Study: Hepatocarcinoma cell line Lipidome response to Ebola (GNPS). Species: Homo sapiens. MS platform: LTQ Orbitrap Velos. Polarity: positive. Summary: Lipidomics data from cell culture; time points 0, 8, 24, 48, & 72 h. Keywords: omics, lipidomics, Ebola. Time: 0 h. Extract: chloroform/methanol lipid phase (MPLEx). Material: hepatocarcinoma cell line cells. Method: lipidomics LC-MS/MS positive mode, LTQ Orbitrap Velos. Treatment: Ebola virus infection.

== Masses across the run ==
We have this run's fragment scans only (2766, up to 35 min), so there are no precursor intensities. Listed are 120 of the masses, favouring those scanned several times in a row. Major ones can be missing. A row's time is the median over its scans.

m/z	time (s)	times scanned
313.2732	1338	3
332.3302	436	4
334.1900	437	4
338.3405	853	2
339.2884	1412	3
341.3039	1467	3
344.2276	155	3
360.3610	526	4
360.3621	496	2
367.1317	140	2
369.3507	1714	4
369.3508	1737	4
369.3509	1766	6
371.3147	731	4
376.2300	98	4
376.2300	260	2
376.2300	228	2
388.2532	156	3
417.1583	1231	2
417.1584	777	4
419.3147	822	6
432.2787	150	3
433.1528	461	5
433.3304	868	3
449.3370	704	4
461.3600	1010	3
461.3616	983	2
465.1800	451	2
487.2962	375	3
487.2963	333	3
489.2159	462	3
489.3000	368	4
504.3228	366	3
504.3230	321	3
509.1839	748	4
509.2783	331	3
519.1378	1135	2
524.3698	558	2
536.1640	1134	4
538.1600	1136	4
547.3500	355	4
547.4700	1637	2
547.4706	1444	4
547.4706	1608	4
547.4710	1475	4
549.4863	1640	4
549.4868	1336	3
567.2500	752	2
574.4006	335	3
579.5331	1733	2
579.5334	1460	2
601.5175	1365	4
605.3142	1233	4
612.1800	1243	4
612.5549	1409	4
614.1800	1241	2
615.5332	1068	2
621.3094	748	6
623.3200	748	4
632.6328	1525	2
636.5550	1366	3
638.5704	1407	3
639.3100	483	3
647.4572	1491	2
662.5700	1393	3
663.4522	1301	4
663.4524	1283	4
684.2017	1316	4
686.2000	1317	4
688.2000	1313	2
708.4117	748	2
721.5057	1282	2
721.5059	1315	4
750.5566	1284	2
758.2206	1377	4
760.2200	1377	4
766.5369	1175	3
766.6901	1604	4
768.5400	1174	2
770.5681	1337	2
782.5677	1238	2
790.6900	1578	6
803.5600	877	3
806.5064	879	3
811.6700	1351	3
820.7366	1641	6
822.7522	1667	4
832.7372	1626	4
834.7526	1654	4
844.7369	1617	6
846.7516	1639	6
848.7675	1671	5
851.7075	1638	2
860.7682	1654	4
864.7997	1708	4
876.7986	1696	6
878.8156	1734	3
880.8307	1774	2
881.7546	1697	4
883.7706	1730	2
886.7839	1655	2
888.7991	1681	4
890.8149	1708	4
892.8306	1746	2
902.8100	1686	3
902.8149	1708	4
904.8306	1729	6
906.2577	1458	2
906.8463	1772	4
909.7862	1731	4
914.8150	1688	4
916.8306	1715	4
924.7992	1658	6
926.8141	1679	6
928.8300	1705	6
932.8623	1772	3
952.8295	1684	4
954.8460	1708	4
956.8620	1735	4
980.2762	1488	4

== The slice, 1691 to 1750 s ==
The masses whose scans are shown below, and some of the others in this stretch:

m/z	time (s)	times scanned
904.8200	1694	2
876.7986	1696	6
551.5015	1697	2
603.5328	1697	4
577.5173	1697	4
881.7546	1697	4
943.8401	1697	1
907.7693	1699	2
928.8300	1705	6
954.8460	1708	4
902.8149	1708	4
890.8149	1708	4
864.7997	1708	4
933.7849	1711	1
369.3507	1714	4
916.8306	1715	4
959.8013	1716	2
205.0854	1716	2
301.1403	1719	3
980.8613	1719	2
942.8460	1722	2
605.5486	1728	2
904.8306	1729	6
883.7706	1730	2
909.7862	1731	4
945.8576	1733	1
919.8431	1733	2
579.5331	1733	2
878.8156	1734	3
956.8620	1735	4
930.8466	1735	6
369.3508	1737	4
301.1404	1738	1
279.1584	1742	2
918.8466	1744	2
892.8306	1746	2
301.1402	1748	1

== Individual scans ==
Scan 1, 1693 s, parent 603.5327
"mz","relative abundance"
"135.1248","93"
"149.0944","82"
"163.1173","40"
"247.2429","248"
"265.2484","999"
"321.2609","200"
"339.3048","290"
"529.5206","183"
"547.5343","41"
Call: Ion formula probably C39H71O4+. Some main peaks are unassigned, so the spectrum may be mixed.

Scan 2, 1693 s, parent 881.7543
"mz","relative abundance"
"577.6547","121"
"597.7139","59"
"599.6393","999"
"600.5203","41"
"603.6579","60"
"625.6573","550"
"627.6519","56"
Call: The ion is C55H102NaO6+. A better scan would help confirm this.

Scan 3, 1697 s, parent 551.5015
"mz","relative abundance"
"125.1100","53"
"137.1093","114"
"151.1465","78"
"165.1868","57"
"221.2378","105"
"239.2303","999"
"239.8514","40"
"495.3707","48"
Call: Ion formula probably C35H67O4+. A better scan would help confirm this. Some main peaks are unassigned, so the spectrum may be mixed.

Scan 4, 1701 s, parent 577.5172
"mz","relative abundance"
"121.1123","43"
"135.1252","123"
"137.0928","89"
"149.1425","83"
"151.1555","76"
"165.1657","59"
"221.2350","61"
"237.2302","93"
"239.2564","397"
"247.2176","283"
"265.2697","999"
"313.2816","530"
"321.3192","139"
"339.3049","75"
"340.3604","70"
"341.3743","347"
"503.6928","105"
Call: The ion is C37H69O4+. A better scan would help confirm this. Some main peaks are unassigned, so the spectrum may be mixed.

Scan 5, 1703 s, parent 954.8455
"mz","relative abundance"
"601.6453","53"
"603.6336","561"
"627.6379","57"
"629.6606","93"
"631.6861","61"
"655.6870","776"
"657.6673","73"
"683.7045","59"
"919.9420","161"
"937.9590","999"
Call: Ion formula probably C61H112NO6+. A better scan would help confirm this.

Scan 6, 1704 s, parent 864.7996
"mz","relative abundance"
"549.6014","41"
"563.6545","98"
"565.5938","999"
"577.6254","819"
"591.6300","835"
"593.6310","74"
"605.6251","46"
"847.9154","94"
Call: Ion formula probably C54H106NO6+. A better scan would help confirm this.

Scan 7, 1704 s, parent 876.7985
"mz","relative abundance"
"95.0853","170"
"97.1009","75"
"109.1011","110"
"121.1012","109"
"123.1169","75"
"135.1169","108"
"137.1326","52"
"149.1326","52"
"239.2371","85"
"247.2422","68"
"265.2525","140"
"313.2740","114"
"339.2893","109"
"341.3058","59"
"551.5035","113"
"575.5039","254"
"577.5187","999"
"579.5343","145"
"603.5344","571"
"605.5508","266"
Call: Level 3: TG 52:2 | C55H102O6 | [M+NH4]+.
Fragment ions:
- 605.5508: C39H73O4+
- 603.5344: C39H71O4+
- 579.5343: C37H71O4+
- 577.5187: C37H69O4+
- 575.5039: C37H67O4+
- 551.5035: C35H67O4+
- 341.3058: C21H41O3+
- 339.2893: C21H39O3+
- 313.2740: C19H37O3+
- 265.2525: C18H33O+
- 247.2422: C18H31+
- 239.2371: C16H31O+
- 149.1326: C11H17+
- 137.1326: C10H17+
- 135.1169: C10H15+
- 123.1169: C9H15+
- 121.1012: C9H13+
- 109.1011: C8H13+
- 97.1009: C7H13+
- 95.0853: C7H11+

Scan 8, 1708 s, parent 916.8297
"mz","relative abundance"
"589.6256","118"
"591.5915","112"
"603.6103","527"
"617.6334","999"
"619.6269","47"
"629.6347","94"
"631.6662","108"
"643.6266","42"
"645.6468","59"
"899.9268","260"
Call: Ion formula probably C58H110NO6+.

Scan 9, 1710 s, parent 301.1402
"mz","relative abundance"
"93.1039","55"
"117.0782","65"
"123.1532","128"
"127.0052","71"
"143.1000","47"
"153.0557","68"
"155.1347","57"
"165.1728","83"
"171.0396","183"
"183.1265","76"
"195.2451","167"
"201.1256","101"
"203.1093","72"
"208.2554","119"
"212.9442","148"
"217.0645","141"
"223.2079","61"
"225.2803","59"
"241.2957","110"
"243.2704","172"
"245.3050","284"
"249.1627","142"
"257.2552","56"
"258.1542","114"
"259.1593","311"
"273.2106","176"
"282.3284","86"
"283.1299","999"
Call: Ion formula probably C16H22NaO4+. Some main peaks are unassigned, so the spectrum may be mixed.

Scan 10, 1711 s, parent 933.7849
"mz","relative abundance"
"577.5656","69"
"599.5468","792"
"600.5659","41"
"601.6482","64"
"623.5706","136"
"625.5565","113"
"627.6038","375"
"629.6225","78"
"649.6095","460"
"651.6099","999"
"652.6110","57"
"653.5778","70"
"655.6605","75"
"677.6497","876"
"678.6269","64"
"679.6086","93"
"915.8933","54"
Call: Ion formula probably C59H106NaO6+. A better scan would help confirm this.

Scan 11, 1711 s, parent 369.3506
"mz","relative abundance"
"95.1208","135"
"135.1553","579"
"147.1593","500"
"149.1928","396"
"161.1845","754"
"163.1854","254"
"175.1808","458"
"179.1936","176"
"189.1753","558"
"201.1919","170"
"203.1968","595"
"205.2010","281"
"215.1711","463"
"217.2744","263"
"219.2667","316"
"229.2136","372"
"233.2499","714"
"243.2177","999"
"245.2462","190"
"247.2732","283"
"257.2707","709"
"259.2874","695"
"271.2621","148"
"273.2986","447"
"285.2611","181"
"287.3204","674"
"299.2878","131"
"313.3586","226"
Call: The ion is C27H45+. A better scan would help confirm this. Some main peaks are unassigned, so the spectrum may be mixed.

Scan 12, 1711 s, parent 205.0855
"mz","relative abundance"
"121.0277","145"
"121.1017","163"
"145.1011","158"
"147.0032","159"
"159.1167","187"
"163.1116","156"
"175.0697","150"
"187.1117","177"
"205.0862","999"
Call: Ion formula probably C12H13O3+.

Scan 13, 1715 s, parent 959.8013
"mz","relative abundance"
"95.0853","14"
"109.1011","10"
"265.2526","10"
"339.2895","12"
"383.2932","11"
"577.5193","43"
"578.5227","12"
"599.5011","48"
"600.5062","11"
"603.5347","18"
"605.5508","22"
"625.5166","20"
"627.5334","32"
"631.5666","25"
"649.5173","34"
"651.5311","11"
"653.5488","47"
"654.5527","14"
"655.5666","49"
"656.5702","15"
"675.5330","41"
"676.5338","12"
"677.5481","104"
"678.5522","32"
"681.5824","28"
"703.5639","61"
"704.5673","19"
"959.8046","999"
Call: Ion formula probably C61H108NaO6+.
Fragment ions:
- 959.8046: C61H108NaO6+ precursor
- 703.5639: C45H76NaO4+
- 681.5824: C45H77O4+
- 677.5481: C43H74NaO4+
- 675.5330: C43H72NaO4+
- 655.5666: C43H75O4+
- 651.5311: C41H72NaO4+
- 631.5666: C41H75O4+
- 625.5166: C39H70NaO4+
- 605.5508: C39H73O4+
- 603.5347: C39H71O4+
- 599.5011: C37H68NaO4+
- 577.5193: C37H69O4+
- 339.2895: C21H39O3+
- 265.2526: C18H33O+
- 109.1011: C8H13+
- 95.0853: C7H11+

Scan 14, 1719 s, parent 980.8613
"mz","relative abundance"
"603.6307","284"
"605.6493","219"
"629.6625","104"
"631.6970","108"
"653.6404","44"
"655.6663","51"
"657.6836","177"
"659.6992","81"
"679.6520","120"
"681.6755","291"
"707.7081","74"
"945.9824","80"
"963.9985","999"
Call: Ion formula probably C63H114NO6+.

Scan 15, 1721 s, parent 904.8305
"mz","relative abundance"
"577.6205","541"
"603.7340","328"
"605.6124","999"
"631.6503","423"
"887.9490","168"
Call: Ion formula probably C57H110NO6+. A better scan would help confirm this.

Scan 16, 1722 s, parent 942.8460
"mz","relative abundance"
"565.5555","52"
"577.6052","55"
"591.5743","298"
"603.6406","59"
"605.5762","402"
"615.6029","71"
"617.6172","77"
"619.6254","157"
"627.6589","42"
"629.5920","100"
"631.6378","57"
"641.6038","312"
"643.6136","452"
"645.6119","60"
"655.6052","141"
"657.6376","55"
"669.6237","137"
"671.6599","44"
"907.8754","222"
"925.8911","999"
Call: Ion formula probably C60H112NO6+.

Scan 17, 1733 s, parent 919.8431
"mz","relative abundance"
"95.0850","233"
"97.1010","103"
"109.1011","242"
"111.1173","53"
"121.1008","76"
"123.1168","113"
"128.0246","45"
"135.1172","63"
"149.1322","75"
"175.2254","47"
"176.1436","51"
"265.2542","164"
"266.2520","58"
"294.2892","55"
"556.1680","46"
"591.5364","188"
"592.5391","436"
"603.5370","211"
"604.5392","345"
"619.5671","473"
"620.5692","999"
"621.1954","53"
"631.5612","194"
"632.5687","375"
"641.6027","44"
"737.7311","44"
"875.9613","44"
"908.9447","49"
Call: Fragments with one fitting formula: 149.1322 C11H17+, 135.1172 C10H15+, 123.1168 C9H15+, 121.1008 C9H13+, 111.1173 C8H15+, 109.1011 C8H13+, 97.1010 C7H13+, 95.0850 C7H11+. Formula: undetermined. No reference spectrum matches.

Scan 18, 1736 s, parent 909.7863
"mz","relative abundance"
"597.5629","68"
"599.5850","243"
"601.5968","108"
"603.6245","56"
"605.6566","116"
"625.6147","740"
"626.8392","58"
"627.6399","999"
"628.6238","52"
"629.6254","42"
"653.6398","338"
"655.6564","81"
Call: The ion is C57H106NaO6+. A better scan would help confirm this.

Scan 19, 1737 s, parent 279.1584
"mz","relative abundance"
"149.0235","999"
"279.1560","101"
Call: C16H23O4+; most likely C16H22O4 as [M+H]+. No structure assigned. A better scan would help confirm this.
Ranked candidates for C16H22O4 [M+H]+:
- Dibutyl phthalate, CCCCOC(=O)c1ccccc1C(=O)OCCCC 0.42
- Diisobutyl phthalate, CC(C)COC(=O)c1ccccc1C(=O)OCC(C)C 0.06
- Octyl hydrogen phthalate, CCCCCCCCOC(=O)c1ccccc1C(=O)O 0.05
- not listed 0.47
Fragment ions:
- 279.1560: C16H23O4+ precursor
- 149.0235: C8H5O3+

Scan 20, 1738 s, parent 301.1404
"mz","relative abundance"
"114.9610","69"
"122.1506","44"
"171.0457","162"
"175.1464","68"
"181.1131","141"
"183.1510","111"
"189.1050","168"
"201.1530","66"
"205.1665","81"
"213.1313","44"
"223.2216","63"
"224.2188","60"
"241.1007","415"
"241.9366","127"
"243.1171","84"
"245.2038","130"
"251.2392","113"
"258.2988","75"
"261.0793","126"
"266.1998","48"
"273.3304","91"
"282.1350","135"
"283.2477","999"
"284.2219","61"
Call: The ion is C16H22NaO4+. This ion alone may not settle the call. Some main peaks are unassigned, so the spectrum may be mixed.

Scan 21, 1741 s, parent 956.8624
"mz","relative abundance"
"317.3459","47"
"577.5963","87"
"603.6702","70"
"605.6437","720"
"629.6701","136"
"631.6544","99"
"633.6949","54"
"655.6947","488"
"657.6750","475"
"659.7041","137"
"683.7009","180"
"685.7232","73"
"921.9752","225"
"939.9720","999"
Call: Ion formula probably C61H114NO6+. A better scan would help confirm this.

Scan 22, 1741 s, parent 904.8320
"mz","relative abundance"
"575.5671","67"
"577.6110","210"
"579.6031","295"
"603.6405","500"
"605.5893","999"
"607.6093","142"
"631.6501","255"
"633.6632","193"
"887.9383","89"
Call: The ion is C57H110NO6+. A better scan would help confirm this.

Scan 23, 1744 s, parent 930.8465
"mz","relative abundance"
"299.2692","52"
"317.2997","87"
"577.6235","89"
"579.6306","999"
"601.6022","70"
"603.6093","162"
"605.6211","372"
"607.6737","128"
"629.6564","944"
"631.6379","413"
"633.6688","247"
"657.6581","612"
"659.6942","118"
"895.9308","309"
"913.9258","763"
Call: The ion is C59H112NO6+.

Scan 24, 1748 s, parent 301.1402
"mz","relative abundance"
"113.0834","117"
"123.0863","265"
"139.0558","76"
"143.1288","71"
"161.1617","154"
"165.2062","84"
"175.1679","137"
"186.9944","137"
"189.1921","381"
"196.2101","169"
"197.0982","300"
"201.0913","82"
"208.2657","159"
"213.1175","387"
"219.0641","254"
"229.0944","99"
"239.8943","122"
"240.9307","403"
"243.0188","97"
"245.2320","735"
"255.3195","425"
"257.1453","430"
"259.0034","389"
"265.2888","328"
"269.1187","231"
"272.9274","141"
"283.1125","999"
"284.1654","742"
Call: The ion is C16H22NaO4+. This ion alone may not settle the call. Some main peaks are unassigned, so the spectrum may be mixed.

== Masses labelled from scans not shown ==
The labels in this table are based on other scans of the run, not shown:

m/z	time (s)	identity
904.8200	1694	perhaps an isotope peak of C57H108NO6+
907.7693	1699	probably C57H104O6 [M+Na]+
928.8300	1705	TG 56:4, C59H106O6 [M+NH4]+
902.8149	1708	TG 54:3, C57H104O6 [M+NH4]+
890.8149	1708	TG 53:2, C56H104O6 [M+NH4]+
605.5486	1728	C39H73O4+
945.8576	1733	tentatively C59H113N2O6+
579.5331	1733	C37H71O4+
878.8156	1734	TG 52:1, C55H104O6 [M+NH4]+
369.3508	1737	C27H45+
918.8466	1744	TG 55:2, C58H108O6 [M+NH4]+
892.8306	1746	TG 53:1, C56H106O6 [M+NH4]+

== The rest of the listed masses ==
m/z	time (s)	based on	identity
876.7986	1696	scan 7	TG 52:2, C55H102O6 [M+NH4]+
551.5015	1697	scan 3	tentatively C35H67O4+ (the spectrum may be mixed)
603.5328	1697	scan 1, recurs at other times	tentatively C39H71O4+ (the spectrum may be mixed) (perhaps background, or a peak's tail)
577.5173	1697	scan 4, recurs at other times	probably C37H69O4+ (the spectrum may be mixed) (perhaps background, or a peak's tail)
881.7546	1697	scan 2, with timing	probably [M+Na]+ of the molecule that gives 876.7986 (TG 52:2)
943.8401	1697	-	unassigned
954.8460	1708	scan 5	tentatively C61H112NO6+
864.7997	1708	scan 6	tentatively C54H106NO6+
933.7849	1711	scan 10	tentatively C59H106NaO6+
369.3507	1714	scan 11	probably C27H45+ (the spectrum may be mixed)
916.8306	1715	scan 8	tentatively C58H110NO6+
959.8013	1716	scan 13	tentatively C61H108NaO6+
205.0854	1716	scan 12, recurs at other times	tentatively C12H13O3+ (perhaps background, or a peak's tail)
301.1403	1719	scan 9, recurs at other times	tentatively C16H22NaO4+ (the spectrum may be mixed) (perhaps background, or a peak's tail)
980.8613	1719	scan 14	tentatively C63H114NO6+
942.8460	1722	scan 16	tentatively C60H112NO6+
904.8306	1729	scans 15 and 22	tentatively C57H110NO6+
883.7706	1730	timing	probably [M+Na]+ of the molecule that gives 878.8156 (TG 52:1)
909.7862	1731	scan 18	probably C57H106NaO6+
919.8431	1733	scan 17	unassigned
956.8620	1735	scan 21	tentatively C61H114NO6+
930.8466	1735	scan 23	probably C59H112NO6+
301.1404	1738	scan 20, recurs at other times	probably C16H22NaO4+ (the spectrum may be mixed) (perhaps background, or a peak's tail)
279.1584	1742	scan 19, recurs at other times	probably C16H22O4 [M+H]+ (perhaps background, or a peak's tail)
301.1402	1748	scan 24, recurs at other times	probably C16H22NaO4+ (the spectrum may be mixed) (perhaps background, or a peak's tail)

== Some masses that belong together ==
- At 1696 s, 2 masses probably come from one molecule, TG 52:2 (C55H102O6): 876.7986 [M+NH4]+ and 881.7546 [M+Na]+.
- At 1734 s, 2 masses probably come from one molecule, TG 52:1 (C55H104O6): 878.8156 [M+NH4]+ and 883.7706 [M+Na]+.